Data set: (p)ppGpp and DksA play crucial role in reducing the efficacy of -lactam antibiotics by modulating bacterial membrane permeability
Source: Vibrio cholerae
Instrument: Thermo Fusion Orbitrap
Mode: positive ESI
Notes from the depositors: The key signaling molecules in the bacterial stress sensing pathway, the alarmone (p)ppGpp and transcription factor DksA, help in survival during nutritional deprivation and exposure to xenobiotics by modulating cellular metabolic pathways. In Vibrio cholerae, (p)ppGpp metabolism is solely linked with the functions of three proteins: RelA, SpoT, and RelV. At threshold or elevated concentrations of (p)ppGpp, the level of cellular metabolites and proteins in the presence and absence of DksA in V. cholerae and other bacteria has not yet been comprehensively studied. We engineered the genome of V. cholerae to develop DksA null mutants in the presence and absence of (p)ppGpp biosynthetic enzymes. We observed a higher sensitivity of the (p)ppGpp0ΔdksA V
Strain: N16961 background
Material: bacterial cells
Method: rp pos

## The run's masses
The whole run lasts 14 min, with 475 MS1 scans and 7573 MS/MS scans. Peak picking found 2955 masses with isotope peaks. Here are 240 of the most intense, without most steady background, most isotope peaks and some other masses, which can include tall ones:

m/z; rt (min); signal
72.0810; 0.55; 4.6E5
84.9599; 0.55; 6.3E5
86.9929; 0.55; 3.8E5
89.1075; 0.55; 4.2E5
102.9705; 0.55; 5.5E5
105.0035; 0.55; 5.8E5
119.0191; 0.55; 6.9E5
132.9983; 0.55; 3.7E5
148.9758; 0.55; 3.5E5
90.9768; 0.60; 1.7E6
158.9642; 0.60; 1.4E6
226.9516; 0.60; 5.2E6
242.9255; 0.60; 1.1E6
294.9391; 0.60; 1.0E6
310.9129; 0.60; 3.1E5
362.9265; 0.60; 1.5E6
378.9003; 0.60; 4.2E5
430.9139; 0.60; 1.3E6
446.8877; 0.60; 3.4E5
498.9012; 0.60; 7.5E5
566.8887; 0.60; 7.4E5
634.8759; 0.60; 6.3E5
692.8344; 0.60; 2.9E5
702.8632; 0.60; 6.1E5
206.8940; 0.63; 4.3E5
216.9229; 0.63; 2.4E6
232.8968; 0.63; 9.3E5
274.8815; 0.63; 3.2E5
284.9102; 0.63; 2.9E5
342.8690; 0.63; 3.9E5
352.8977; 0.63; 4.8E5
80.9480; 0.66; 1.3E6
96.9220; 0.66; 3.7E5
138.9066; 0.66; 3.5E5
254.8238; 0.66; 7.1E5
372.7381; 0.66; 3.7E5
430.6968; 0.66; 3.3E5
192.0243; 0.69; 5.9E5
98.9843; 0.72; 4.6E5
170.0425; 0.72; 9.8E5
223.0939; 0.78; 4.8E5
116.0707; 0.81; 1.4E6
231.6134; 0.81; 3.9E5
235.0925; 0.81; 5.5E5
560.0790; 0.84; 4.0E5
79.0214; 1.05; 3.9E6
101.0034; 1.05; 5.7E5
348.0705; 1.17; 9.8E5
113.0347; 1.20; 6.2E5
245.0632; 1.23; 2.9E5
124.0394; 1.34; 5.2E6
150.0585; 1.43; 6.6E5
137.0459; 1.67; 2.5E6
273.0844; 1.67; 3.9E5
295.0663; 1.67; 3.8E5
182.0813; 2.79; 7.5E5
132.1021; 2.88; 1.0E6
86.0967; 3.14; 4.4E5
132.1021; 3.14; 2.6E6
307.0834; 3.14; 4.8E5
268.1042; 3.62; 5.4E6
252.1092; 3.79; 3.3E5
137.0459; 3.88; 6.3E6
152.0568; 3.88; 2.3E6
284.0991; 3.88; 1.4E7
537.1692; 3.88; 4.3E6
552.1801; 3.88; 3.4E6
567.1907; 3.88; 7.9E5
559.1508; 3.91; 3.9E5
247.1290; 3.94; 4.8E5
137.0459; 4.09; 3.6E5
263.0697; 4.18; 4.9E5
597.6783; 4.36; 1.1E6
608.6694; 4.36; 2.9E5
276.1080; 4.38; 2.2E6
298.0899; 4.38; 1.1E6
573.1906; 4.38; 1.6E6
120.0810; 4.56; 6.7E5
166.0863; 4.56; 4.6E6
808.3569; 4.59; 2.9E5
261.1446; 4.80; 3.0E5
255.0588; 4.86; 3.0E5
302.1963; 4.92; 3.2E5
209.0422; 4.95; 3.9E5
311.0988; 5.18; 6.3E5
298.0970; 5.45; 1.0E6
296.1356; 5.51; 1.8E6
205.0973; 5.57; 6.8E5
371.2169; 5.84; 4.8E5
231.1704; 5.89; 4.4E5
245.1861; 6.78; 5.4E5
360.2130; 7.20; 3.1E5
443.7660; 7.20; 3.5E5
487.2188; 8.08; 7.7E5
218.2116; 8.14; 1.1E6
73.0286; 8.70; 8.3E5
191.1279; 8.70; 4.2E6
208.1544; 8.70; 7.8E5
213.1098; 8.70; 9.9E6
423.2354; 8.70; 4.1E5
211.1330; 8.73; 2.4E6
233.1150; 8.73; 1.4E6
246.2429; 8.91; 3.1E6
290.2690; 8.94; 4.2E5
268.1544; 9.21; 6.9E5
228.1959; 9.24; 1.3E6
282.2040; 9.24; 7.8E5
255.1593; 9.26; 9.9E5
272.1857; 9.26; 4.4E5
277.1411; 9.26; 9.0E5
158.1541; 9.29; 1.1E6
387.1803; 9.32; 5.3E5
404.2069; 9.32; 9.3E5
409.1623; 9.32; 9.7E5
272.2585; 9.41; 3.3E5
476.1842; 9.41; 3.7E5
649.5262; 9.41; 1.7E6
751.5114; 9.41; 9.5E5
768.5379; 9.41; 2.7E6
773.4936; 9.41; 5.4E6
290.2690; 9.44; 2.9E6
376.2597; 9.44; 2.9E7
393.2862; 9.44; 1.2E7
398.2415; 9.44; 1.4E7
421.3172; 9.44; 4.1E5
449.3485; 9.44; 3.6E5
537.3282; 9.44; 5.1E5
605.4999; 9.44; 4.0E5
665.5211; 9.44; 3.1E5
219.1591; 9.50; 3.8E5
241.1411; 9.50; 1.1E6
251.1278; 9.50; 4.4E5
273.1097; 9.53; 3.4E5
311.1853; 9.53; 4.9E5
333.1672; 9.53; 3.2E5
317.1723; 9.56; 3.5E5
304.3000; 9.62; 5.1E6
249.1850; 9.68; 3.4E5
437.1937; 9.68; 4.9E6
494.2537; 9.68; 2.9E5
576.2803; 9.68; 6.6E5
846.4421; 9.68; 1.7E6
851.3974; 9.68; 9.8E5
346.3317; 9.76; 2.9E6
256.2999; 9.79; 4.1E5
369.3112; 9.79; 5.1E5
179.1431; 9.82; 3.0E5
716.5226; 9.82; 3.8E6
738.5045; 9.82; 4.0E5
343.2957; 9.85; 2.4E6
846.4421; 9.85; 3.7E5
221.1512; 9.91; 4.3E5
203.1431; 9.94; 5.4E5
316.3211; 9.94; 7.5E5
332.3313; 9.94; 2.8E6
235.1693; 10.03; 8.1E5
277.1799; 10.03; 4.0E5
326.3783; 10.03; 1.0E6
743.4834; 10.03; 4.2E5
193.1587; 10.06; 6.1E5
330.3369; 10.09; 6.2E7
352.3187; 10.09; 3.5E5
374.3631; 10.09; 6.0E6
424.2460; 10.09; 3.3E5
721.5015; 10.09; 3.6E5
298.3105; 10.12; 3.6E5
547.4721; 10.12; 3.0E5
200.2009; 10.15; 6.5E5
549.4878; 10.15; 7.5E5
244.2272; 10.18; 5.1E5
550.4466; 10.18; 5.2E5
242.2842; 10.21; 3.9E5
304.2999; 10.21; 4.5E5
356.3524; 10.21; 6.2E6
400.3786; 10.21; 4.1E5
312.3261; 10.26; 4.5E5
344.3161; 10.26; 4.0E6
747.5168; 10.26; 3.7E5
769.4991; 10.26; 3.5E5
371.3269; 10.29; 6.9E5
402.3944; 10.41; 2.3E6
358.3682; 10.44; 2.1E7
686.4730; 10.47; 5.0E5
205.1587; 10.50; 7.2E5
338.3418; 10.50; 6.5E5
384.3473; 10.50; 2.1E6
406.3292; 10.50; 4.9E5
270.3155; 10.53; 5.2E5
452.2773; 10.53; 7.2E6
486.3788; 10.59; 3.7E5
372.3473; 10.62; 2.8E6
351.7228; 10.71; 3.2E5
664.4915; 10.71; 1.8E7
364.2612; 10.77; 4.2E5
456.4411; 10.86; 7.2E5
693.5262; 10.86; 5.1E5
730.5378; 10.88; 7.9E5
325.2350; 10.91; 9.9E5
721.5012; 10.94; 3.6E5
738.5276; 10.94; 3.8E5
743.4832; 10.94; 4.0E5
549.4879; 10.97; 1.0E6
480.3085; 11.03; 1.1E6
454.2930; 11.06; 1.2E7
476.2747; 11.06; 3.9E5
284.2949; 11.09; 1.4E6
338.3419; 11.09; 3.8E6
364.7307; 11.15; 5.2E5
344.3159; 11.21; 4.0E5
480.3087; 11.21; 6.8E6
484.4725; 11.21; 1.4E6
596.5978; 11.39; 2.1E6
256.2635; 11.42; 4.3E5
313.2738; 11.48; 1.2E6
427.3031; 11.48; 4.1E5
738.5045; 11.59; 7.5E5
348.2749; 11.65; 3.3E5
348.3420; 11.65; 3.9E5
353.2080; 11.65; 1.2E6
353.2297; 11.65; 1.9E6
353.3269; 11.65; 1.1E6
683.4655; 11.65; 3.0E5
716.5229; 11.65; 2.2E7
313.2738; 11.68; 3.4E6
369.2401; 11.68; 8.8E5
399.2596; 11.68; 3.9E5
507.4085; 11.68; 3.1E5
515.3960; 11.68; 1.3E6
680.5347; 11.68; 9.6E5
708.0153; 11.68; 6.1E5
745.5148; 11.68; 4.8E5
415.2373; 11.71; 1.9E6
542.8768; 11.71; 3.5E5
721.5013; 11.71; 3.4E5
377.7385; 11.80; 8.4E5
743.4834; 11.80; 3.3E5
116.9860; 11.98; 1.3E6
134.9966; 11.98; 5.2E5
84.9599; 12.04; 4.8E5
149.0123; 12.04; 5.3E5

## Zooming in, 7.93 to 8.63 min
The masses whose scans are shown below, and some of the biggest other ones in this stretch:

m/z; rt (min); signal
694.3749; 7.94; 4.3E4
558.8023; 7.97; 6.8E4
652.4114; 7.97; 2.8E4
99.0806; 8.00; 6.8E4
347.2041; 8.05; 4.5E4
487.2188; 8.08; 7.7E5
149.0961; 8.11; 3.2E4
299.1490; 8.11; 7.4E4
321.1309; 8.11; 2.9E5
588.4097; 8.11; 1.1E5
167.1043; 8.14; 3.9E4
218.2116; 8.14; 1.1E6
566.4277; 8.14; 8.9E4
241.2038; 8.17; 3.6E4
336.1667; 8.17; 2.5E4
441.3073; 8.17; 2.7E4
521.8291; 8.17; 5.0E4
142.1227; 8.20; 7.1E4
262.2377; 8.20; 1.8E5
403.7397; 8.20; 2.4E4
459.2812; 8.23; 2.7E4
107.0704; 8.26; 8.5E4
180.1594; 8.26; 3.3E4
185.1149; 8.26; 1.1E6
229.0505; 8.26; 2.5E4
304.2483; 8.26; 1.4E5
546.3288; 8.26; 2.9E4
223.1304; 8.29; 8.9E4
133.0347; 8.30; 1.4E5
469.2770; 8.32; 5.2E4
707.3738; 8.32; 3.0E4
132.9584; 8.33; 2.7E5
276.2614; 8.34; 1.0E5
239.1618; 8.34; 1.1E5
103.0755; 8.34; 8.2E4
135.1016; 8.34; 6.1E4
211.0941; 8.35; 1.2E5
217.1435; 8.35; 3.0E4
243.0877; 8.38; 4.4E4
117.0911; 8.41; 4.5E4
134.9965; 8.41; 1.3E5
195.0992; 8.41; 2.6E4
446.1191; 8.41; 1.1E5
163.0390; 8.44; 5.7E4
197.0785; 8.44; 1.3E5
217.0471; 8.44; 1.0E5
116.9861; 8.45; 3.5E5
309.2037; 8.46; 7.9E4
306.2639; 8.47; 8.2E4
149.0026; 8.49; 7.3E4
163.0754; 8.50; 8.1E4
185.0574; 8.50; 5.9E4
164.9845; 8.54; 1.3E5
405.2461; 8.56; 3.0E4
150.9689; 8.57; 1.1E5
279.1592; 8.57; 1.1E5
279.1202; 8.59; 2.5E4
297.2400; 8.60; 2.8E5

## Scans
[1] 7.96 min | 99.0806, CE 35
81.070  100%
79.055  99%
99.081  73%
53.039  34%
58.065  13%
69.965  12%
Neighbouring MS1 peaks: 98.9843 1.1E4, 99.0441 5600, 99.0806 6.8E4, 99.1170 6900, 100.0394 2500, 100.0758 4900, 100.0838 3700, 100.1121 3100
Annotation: C6H11O+; most likely C6H10O as [M+H]+. No structure assigned.
Structure candidates for C6H10O [M+H]+, most likely first: Methylpentynol, C#CC(C)(O)CC (35%) | 5-Hexyn-1-ol, C#CCCCCO (6%) | not listed (59%)
Peak assignments: 99.081 = C6H11O+ precursor | 81.070 = C6H9+ (loss of H2O) | 53.039 = C4H5+ (loss of C2H6O)

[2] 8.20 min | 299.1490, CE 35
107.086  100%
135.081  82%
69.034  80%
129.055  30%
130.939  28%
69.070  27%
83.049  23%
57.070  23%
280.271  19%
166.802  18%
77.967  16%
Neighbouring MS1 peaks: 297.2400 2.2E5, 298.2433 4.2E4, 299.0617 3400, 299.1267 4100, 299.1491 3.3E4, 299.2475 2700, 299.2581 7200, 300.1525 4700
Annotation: Best ion formula, uncertain: C15H23O6+.
Peak assignments: 135.081 = C9H11O+ (loss of C6H12O5) | 129.055 = C6H9O3+ (loss of C9H14O3) | 107.086 = C8H11+ (loss of C7H12O6) | 83.049 = C5H7O+ | 69.070 = C5H9+ | 69.034 = C4H5O+ | 57.070 = C4H9+

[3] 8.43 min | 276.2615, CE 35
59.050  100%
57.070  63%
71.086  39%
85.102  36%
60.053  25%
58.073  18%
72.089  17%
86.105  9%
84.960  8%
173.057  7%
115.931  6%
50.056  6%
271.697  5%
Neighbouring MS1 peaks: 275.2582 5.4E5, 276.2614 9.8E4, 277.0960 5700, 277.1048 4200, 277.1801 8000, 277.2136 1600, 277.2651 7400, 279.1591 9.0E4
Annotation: C16H35O3+; most likely C16H34O3 as [M+H]+. No structure assigned. What was isolated is the M+1 isotope of that ion.

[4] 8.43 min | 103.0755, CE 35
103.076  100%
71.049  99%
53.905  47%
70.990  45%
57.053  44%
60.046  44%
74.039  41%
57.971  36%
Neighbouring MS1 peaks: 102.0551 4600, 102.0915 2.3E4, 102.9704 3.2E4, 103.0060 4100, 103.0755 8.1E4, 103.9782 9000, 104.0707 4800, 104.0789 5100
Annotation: C5H11O2+; most likely C5H10O2 as [M+H]+. No structure assigned. Much of the strong signal is not assigned to this ion.

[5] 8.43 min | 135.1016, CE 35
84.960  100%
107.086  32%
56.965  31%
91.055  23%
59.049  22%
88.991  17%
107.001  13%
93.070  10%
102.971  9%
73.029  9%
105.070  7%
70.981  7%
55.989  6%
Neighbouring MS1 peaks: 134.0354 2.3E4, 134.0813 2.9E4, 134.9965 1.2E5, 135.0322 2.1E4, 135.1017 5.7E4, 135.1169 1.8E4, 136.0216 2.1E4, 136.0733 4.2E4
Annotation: Best ion formula, uncertain: C6H15O3+. Much of the strong signal is not assigned to this ion. The spectrum may be mixed.

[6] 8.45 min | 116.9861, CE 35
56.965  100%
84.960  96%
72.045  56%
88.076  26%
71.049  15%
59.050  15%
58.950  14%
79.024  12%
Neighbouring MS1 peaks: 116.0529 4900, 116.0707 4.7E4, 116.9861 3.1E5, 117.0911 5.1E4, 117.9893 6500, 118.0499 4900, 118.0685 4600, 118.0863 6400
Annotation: Likely inorganic or metal-containing ion. A better scan would help confirm this.

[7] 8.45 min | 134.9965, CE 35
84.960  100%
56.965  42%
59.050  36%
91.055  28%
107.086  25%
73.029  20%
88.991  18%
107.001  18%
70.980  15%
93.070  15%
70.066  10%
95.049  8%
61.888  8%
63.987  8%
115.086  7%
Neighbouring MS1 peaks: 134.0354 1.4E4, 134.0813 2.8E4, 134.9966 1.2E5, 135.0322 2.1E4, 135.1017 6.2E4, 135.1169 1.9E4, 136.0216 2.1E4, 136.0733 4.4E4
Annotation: Likely metal adduct ion. The spectrum may be mixed.

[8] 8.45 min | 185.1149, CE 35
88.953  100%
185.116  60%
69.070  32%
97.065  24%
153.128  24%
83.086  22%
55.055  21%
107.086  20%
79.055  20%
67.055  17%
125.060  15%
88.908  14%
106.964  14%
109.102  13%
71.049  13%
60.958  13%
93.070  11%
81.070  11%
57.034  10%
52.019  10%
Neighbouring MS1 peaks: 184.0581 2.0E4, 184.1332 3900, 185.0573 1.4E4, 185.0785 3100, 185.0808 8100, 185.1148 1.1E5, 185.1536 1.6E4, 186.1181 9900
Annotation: Best ion formula, uncertain: C8H18NaO3+.
Peak assignments: 185.116 = C8H18NaO3+ precursor | 109.102 = C8H13+ | 107.086 = C8H11+ | 97.065 = C6H9O+ | 93.070 = C7H9+ | 83.086 = C6H11+ | 81.070 = C6H9+ | 79.055 = C6H7+ | 71.049 = C4H7O+ | 69.070 = C5H9+ | 67.055 = C5H7+ | 57.034 = C3H5O+ | 55.055 = C4H7+

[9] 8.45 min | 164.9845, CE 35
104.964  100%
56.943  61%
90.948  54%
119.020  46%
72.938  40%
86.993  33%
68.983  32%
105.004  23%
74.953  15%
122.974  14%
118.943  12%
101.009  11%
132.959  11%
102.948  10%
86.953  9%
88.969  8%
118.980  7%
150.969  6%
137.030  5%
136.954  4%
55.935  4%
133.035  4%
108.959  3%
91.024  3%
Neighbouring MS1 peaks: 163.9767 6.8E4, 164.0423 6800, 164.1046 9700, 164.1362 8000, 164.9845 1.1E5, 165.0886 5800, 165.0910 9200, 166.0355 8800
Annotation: Likely inorganic or metal-containing ion.

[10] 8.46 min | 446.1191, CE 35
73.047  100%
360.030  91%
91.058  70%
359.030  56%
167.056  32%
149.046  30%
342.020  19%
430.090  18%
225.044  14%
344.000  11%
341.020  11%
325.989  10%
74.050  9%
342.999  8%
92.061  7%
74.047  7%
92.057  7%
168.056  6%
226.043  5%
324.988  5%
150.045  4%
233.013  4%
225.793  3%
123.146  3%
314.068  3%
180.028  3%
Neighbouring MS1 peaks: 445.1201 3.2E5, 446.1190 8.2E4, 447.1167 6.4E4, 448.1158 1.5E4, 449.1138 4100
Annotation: Likely siloxane background ion.

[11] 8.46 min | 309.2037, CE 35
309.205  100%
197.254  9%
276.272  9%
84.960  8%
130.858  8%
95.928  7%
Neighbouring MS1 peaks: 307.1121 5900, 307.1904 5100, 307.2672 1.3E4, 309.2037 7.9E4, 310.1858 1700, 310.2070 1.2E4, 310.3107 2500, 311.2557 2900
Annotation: Composition C16H30NaO4+; not identified further. This ion alone may not settle the call.

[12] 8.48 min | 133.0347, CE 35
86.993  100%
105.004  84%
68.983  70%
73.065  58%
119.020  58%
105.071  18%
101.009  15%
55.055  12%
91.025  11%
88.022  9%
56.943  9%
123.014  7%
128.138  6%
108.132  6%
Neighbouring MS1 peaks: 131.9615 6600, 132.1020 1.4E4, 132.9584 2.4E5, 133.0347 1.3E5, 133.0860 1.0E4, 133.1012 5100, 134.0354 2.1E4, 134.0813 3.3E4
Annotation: Probably not a sample metabolite as such: magnesium adduct ion, MgC3H9O4+. The spectrum may be mixed.

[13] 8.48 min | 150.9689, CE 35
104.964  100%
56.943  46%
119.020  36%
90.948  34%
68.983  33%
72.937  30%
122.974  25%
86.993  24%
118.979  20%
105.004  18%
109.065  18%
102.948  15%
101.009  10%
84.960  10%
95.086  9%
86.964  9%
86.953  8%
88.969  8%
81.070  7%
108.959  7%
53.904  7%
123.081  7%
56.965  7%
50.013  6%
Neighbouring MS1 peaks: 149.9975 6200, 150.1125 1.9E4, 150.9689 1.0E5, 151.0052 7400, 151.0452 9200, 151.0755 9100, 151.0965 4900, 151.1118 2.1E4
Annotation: Probably not a sample metabolite as such: iron adduct ion, FeC2H7O4+.

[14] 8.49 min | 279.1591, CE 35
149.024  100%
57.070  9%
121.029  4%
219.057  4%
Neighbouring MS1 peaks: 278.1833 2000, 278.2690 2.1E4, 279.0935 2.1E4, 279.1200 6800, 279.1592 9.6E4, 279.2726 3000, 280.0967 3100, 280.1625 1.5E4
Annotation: [M+H]+ of C16H22O4; probably Dibutyl phthalate, CCCCOC(=O)c1ccccc1C(=O)OCCCC or a near isomer.
Peak assignments: 149.024 = C8H5O3+ (loss of C8H18O) | 57.070 = C4H9+

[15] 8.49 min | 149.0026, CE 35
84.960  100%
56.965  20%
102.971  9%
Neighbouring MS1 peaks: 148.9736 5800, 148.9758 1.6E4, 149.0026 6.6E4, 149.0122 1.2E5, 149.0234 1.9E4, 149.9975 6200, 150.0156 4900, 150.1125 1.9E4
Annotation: Likely inorganic or metal-containing ion. The spectrum may be mixed.

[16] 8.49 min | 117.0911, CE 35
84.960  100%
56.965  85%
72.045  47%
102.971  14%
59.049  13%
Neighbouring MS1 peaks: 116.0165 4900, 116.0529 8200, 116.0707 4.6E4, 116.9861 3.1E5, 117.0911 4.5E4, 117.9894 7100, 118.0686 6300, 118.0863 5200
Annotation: C6H13O2+; most likely C6H12O2 as [M+H]+. No structure assigned. Much of the strong signal is not assigned to this ion. The spectrum may be mixed.

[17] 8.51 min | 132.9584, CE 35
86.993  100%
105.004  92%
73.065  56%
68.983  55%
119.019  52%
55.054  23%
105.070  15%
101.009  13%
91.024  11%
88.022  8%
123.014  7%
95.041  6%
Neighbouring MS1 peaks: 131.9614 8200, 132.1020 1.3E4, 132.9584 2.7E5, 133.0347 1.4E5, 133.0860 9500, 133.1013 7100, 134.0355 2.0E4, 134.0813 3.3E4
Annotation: No formula scored well. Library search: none.

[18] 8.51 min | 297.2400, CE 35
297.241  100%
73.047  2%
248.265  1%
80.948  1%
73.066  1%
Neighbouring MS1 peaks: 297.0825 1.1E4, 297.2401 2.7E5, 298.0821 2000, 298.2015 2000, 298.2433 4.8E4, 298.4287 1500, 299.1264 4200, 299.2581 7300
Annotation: Likely siloxane background ion. A better scan would help confirm this.

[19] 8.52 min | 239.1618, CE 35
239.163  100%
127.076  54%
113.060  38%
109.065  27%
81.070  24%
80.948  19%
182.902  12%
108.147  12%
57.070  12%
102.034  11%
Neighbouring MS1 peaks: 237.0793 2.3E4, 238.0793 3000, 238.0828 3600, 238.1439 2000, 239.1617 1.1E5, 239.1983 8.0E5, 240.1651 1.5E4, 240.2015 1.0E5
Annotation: By mass alone: 57.070 C4H9+. Formula candidates: C12H24NaO3+ 0.12. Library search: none. The spectrum may be mixed.

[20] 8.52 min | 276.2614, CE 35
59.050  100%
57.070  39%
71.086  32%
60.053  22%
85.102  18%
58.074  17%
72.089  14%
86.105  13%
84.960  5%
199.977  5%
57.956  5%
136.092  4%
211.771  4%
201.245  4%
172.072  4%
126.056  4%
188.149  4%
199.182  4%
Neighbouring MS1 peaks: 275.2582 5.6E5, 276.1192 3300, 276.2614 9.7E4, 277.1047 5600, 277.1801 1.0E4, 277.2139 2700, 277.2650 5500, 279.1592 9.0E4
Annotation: C16H35O3+; most likely C16H34O3 as [M+H]+. No structure assigned. What was isolated is the M+1 isotope of that ion.

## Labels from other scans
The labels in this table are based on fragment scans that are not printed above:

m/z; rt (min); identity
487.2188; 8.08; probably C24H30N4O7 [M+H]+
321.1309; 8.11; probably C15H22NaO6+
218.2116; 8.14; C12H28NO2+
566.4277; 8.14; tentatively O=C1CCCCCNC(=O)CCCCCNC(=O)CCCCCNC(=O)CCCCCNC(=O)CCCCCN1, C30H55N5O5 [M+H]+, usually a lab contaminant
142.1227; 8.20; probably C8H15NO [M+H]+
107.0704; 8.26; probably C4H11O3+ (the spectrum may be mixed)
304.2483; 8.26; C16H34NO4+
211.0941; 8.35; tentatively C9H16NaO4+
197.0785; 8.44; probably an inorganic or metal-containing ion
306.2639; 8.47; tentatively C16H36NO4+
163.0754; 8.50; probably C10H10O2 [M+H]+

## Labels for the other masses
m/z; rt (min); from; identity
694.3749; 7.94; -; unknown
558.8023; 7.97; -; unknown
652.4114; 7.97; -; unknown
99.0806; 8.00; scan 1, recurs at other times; probably C6H10O [M+H]+ (perhaps background, or a peak's tail)
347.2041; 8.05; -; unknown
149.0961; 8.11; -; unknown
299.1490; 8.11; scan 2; tentatively C15H23O6+
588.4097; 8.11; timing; probably [M+Na]+ of the molecule that gives 566.4277 (C30H55N5O5), usually a lab contaminant
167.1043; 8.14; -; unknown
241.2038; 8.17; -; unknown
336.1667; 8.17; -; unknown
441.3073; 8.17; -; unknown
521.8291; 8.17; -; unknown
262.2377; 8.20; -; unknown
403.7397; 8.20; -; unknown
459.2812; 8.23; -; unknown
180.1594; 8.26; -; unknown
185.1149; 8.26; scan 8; tentatively C8H18NaO3+
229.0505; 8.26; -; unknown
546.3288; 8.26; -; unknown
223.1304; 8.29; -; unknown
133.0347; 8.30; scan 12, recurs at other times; probably a magnesium adduct ion (perhaps background, or a peak's tail)
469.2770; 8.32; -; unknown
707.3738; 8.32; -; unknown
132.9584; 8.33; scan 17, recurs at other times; unknown (perhaps background, or a peak's tail)
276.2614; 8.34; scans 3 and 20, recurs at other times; perhaps an isotope peak of C16H35O3+ (perhaps background, or a peak's tail)
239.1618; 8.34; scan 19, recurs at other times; unknown (perhaps background, or a peak's tail)
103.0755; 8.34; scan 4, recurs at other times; probably C5H10O2 [M+H]+ (the spectrum may be mixed) (perhaps background, or a peak's tail)
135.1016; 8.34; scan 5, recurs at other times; tentatively C6H15O3+ (the spectrum may be mixed) (perhaps background, or a peak's tail)
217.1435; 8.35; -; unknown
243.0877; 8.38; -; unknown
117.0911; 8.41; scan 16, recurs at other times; probably C6H12O2 [M+H]+ (the spectrum may be mixed) (perhaps background, or a peak's tail)
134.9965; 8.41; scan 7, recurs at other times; probably a metal adduct ion (perhaps background, or a peak's tail)
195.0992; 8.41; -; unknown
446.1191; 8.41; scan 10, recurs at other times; probably a siloxane background ion (perhaps background, or a peak's tail)
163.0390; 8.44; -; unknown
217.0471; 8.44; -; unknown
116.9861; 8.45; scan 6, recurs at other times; probably an inorganic or metal-containing ion (perhaps background, or a peak's tail)
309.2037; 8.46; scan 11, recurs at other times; probably C16H30NaO4+ (perhaps background, or a peak's tail)
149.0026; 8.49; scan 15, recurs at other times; probably an inorganic or metal-containing ion (perhaps background, or a peak's tail)
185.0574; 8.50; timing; probably [M+Na]+ of the molecule that gives 163.0754 (C10H10O2)
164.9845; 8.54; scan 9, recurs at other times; probably an inorganic or metal-containing ion (perhaps background, or a peak's tail)
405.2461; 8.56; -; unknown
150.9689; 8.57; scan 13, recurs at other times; probably an iron adduct ion (perhaps background, or a peak's tail)
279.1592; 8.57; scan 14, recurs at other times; likely Dibutyl phthalate or an isomer, C16H22O4 [M+H]+, usually a lab contaminant (perhaps background, or a peak's tail)
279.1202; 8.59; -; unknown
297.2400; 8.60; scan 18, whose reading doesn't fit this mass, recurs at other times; unknown (perhaps background, or a peak's tail)

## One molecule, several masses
- At 8.14 min, 2 masses probably come from one molecule, tentatively O=C1CCCCCNC(=O)CCCCCNC(=O)CCCCCNC(=O)CCCCCNC(=O)CCCCCN1 (C30H55N5O5), usually a lab contaminant: 566.4277 [M+H]+ and 588.4097 [M+Na]+.
- At 8.50 min, 2 masses probably come from one molecule, C10H10O2: 163.0754 [M+H]+ and 185.0574 [M+Na]+.